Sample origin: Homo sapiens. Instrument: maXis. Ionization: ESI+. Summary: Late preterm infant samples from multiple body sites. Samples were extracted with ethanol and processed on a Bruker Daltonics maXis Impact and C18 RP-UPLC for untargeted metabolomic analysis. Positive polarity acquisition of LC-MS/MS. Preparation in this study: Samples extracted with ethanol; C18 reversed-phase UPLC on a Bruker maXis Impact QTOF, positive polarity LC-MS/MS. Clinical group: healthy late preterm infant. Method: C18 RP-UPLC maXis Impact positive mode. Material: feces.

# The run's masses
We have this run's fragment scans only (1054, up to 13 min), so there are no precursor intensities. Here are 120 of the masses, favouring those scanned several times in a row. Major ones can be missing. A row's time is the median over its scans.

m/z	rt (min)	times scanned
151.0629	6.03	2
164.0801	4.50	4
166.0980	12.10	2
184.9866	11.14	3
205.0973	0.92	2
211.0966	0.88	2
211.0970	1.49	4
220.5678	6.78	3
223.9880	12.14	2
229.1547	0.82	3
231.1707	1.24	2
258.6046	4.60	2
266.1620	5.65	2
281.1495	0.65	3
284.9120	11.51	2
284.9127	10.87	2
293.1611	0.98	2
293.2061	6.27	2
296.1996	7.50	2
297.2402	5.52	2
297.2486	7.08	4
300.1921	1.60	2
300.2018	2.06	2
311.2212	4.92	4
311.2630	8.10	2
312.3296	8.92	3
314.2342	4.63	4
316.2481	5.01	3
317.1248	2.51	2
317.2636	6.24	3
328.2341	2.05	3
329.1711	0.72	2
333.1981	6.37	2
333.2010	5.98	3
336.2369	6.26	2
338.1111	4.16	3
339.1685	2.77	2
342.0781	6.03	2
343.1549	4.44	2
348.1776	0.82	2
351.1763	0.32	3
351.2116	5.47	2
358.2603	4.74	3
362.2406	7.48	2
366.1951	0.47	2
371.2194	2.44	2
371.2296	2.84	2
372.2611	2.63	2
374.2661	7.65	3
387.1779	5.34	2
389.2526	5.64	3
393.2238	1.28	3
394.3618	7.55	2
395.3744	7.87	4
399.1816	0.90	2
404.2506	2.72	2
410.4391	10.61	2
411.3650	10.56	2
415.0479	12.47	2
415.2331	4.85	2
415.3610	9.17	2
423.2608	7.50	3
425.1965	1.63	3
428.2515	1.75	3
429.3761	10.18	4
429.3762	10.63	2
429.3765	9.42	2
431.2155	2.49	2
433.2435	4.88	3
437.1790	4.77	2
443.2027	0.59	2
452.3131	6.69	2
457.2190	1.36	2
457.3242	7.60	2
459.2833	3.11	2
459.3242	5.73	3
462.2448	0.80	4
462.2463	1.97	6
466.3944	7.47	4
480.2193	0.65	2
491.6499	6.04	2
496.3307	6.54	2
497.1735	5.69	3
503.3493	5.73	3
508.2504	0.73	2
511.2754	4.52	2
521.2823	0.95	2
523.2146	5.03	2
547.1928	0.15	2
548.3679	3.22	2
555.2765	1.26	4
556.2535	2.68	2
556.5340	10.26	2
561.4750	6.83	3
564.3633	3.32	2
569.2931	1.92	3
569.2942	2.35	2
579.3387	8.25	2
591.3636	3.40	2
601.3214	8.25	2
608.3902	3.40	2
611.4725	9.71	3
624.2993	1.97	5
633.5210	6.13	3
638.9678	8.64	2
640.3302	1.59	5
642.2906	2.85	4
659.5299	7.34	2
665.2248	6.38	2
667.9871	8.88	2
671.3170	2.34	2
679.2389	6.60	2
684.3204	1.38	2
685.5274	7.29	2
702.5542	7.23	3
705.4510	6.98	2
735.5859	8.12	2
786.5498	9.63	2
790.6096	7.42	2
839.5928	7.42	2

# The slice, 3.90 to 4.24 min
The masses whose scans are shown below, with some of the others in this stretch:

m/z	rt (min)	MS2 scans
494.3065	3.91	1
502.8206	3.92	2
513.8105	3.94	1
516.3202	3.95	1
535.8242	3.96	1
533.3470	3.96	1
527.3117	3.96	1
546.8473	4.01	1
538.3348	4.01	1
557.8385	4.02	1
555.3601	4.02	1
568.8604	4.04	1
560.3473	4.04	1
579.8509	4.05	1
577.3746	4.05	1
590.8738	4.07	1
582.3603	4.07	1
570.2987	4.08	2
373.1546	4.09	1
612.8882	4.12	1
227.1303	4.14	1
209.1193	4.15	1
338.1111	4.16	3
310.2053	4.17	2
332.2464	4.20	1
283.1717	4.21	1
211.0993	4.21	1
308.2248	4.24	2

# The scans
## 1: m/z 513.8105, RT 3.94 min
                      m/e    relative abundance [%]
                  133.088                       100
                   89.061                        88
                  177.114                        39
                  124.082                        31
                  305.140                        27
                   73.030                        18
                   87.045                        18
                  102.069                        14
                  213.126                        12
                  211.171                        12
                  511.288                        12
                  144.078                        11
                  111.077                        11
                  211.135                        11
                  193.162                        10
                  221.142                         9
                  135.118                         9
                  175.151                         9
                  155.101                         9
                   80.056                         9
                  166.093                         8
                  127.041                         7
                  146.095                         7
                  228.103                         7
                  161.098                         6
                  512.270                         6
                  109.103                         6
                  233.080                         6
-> Low-mass fragments fit 109.103 C8H13+, 89.061 C4H9O2+, 87.045 C4H7O2+, 73.030 C3H5O2+. No confident formula. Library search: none.

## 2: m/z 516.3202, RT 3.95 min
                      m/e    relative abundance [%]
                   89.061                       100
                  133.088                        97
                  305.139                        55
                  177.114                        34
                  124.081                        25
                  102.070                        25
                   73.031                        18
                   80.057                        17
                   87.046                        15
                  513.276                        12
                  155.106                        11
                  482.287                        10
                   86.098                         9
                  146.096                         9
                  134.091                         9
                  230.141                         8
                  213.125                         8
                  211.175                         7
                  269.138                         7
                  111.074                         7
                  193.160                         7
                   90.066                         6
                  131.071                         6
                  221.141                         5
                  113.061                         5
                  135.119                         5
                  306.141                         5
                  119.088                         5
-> Ion formula probably C26H46NO9+. A better scan would help confirm this. Confidence 0.71.
Peak assignments: 73.031 C3H5O2+; 86.098 C5H12N+; 87.046 C4H7O2+; 89.061 C4H9O2+; 113.061 C6H9O2+; 119.088 C9H11+; 131.071 C6H11O3+; 133.088 C6H13O3+; 135.119 C10H15+; 146.096 C10H12N+; 155.106 C9H15O2+; 177.114 C8H17O4+; 193.160 C13H21O+; 221.141 C10H21O5+; 230.141 C11H20NO4+; 269.138 C14H21O5+

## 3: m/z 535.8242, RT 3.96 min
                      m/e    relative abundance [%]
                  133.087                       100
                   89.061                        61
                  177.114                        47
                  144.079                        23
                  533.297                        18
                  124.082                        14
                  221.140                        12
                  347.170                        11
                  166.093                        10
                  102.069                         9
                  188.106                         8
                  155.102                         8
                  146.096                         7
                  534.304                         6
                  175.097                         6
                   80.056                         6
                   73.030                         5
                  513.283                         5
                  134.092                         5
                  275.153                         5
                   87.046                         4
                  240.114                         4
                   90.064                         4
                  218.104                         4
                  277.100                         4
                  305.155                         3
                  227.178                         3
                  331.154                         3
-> Low-mass fragments fit 89.061 C4H9O2+, 73.030 C3H5O2+. No confident formula. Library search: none.

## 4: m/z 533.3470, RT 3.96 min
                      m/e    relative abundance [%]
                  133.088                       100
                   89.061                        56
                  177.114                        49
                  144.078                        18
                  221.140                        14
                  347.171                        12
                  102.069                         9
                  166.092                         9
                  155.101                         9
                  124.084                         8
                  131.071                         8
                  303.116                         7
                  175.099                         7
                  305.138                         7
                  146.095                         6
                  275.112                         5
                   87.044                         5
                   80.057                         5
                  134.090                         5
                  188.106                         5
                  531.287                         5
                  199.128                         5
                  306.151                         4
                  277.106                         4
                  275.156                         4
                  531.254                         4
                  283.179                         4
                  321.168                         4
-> Low-mass fragments fit 89.061 C4H9O2+, 87.044 C4H7O2+. No confident formula. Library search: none.

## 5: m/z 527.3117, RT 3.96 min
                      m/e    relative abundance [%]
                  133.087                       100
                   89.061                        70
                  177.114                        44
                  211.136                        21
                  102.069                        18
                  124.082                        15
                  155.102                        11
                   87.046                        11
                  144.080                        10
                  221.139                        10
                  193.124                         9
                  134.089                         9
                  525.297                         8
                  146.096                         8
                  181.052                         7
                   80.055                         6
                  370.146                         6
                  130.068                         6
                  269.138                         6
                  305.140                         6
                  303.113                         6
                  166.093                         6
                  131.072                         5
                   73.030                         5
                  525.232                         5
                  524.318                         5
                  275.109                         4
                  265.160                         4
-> Ion formula probably C24H47O12+. Confidence 0.54.
Peak assignments: 73.030 C3H5O2+; 87.046 C4H7O2+; 89.061 C4H9O2+; 131.072 C6H11O3+; 133.087 C6H13O3+; 177.114 C8H17O4+; 181.052 C9H9O4+; 193.124 C12H17O2+; 211.136 C12H19O3+; 221.139 C10H21O5+; 265.160 C19H21O+; 269.138 C14H21O5+; 275.109 C19H15O2+

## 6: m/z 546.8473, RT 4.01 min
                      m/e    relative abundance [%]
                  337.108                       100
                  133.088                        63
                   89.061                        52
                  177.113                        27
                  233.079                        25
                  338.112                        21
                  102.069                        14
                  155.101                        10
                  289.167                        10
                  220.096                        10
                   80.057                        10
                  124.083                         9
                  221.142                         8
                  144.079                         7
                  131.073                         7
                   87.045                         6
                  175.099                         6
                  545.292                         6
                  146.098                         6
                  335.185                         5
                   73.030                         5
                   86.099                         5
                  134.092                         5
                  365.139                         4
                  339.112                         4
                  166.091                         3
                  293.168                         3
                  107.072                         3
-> Low-mass fragments fit 89.061 C4H9O2+, 87.045 C4H7O2+, 73.030 C3H5O2+. No confident formula. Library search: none.

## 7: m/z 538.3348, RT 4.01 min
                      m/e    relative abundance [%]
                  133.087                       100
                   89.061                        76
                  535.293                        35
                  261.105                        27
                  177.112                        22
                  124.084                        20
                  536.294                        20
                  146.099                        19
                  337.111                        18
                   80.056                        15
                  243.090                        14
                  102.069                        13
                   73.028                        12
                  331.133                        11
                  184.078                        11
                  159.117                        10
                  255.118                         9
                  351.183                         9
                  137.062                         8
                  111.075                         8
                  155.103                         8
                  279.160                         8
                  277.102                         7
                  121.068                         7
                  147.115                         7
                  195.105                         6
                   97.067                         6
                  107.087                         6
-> Low-mass fragments fit 107.087 C8H11+, 89.061 C4H9O2+, 73.028 C3H5O2+. No confident formula. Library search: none.

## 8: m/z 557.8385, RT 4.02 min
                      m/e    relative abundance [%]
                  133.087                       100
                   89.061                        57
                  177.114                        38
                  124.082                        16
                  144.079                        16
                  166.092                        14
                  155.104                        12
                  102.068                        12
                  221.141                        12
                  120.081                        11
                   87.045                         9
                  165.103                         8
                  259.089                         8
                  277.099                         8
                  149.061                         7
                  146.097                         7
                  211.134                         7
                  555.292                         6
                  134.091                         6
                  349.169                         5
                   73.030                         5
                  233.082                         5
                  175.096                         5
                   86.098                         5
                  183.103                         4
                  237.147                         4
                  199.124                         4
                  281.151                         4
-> Low-mass fragments fit 89.061 C4H9O2+, 87.045 C4H7O2+, 73.030 C3H5O2+. No confident formula. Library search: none.

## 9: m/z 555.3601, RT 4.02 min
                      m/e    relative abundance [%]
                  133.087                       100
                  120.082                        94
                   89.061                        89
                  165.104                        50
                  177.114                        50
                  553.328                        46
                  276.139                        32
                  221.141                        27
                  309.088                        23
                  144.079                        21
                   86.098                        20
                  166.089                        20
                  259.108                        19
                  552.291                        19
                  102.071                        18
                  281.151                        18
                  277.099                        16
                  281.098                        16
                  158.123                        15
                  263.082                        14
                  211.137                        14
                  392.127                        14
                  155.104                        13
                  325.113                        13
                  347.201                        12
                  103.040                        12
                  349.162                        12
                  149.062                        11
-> Low-mass fragments fit 89.061 C4H9O2+, 86.098 C5H12N+. No confident formula. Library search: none.

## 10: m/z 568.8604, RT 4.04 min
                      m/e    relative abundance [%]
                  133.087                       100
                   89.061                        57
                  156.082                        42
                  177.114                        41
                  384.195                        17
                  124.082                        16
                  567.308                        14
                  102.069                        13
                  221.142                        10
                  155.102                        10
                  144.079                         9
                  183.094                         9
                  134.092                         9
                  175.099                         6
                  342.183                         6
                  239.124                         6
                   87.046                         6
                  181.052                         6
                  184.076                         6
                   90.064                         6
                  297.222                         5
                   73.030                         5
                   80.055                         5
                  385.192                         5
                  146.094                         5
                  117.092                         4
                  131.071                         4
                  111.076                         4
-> Low-mass fragments fit 89.061 C4H9O2+, 87.046 C4H7O2+, 73.030 C3H5O2+. No confident formula. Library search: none.

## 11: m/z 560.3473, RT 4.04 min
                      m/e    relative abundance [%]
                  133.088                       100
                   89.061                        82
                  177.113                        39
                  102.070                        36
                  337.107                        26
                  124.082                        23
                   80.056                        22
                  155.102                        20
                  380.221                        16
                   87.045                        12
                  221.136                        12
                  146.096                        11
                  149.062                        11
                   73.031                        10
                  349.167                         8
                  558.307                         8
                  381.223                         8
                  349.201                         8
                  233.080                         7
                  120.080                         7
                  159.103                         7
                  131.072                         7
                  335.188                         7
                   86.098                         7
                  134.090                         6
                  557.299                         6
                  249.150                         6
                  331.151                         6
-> Low-mass fragments fit 89.061 C4H9O2+, 87.045 C4H7O2+, 86.098 C5H12N+. No confident formula. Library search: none.

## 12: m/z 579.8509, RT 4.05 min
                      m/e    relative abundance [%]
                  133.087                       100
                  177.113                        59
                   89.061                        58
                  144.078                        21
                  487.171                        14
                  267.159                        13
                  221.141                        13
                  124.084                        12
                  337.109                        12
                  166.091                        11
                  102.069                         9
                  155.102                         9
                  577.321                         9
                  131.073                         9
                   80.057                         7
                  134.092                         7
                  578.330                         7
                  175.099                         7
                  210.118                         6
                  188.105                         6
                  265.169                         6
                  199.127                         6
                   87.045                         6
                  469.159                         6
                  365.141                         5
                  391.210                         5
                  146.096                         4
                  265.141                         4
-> Low-mass fragments fit 89.061 C4H9O2+, 87.045 C4H7O2+. No confident formula. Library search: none.

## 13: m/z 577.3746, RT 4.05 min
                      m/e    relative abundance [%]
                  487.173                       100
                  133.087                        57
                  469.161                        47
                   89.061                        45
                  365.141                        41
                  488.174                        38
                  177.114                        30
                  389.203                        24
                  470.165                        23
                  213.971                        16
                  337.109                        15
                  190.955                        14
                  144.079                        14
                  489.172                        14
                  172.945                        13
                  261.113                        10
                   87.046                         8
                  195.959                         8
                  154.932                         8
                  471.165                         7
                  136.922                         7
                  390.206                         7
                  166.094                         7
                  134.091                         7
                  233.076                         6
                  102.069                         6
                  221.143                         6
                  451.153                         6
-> Low-mass fragments fit 89.061 C4H9O2+, 87.046 C4H7O2+. No confident formula. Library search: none.

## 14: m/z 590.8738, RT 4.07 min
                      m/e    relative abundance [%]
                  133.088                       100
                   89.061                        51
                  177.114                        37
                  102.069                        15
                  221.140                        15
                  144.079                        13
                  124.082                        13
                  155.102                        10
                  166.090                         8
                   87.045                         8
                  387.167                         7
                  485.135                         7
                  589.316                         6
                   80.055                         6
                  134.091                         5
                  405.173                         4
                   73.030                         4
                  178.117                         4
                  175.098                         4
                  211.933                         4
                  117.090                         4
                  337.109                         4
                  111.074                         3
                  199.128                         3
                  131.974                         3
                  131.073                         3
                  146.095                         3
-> Low-mass fragments fit 89.061 C4H9O2+, 87.045 C4H7O2+. No confident formula. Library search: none.

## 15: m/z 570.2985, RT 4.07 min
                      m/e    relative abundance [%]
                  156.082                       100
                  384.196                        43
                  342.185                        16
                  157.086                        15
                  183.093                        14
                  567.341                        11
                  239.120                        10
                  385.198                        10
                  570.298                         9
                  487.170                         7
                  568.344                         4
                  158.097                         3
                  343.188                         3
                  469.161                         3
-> Ion formula probably C29H40N5O7+. Confidence 0.60. Class: Carboxylic acids and derivatives.
Peak assignments: 156.082 C11H10N+; 183.093 C12H11N2+; 239.120 C15H15N2O+; 570.298 C29H40N5O7+ precursor

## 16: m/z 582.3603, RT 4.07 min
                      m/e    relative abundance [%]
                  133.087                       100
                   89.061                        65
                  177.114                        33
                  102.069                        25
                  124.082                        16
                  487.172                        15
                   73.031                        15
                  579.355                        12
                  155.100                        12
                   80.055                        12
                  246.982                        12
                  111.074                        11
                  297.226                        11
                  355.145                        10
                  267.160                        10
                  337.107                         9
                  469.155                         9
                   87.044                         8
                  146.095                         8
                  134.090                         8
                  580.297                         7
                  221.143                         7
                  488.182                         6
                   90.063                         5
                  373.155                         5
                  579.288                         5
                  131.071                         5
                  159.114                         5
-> Ion formula probably C38H48NO4+. This ion alone may not settle the call. Confidence 0.61.
Peak assignments: 73.031 C3H5O2+; 87.044 C4H7O2+; 131.071 C6H11O3+; 267.160 C15H23O4+; 297.226 C21H29O+

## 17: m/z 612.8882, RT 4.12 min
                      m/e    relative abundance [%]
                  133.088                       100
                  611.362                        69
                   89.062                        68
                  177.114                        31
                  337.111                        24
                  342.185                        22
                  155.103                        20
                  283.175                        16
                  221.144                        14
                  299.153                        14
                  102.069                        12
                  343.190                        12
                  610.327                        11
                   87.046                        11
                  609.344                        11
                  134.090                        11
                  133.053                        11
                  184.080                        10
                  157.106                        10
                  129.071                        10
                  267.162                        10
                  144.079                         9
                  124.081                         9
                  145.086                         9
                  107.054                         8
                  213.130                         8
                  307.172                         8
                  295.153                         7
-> Low-mass fragments fit 89.062 C4H9O2+, 87.046 C4H7O2+. No confident formula. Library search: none.

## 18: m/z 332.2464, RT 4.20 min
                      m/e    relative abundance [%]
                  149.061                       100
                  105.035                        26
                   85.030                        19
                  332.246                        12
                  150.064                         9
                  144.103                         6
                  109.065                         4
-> Composition C17H34NO5+; not identified further. A better scan would help confirm this. Confidence 0.98.
Peak assignments: 85.030 C4H5O2+; 105.035 C7H5O+; 109.065 C7H9O+; 144.103 C7H14NO2+ (C10H20O3 lost); 149.061 C9H9O2+; 332.246 C17H34NO5+ precursor

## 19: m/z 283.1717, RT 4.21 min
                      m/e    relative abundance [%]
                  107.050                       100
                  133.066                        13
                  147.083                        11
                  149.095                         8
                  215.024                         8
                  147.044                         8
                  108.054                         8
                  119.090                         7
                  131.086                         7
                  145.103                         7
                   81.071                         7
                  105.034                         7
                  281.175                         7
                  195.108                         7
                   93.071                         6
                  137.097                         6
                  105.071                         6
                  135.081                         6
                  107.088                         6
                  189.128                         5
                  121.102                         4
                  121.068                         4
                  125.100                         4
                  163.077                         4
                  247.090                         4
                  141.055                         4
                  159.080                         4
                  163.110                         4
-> Ion formula probably C19H23O2+. Confidence 0.65.
Peak assignments: 81.071 C6H9+; 93.071 C7H9+ (C12H14O2 lost); 105.034 C7H5O+ (C12H18O lost); 105.071 C8H9+ (C11H14O2 lost); 107.050 C7H7O+ (C12H16O lost); 107.088 C8H11+ (C11H12O2 lost); 121.102 C9H13+ (C10H10O2 lost); 131.086 C10H11+ (C9H12O2 lost); 133.066 C9H9O+ (C10H14O lost); 135.081 C9H11O+ (C10H12O lost); 137.097 C9H13O+ (C10H10O lost); 145.103 C11H13+ (C8H10O2 lost); 147.044 C9H7O2+ (C10H16 lost); 147.083 C10H11O+ (C9H12O lost); 159.080 C11H11O+ (C8H12O lost); 163.077 C10H11O2+ (C9H12 lost); 189.128 C13H17O+ (C6H6O lost)

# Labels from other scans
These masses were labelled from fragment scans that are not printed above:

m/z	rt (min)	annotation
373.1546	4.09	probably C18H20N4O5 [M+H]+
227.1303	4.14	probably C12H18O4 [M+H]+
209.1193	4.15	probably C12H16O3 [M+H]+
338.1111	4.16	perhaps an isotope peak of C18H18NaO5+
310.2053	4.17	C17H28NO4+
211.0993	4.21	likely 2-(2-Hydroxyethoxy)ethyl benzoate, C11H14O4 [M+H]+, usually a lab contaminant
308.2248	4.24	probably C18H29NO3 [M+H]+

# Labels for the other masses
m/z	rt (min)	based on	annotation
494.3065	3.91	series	likely an ethoxylated polymer, in a series 44.026 Da apart in neutral mass
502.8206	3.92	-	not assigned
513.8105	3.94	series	likely an ethoxylated polymer, in a series 44.026 Da apart in neutral mass
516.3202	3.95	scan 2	tentatively C26H46NO9+, in a PEG-type series, so probably a contaminant
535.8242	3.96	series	likely an ethoxylated polymer, in a series 44.026 Da apart in neutral mass
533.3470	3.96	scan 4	not assigned
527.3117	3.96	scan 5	tentatively C24H47O12+
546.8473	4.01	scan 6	not assigned
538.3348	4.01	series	likely an ethoxylated polymer, in a series 44.026 Da apart in neutral mass
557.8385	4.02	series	likely an ethoxylated polymer, in a series 44.026 Da apart in neutral mass
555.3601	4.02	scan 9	not assigned
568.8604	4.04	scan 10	not assigned
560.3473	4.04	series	likely an ethoxylated polymer, in a series 44.026 Da apart in neutral mass
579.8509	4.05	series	likely an ethoxylated polymer, in a series 44.026 Da apart in neutral mass
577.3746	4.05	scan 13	not assigned
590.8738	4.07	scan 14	not assigned
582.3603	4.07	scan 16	tentatively C38H48NO4+, in a PEG-type series, so probably a contaminant
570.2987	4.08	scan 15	tentatively C29H40N5O7+
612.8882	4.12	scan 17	not assigned
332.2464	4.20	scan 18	probably C17H34NO5+
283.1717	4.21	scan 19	tentatively C19H23O2+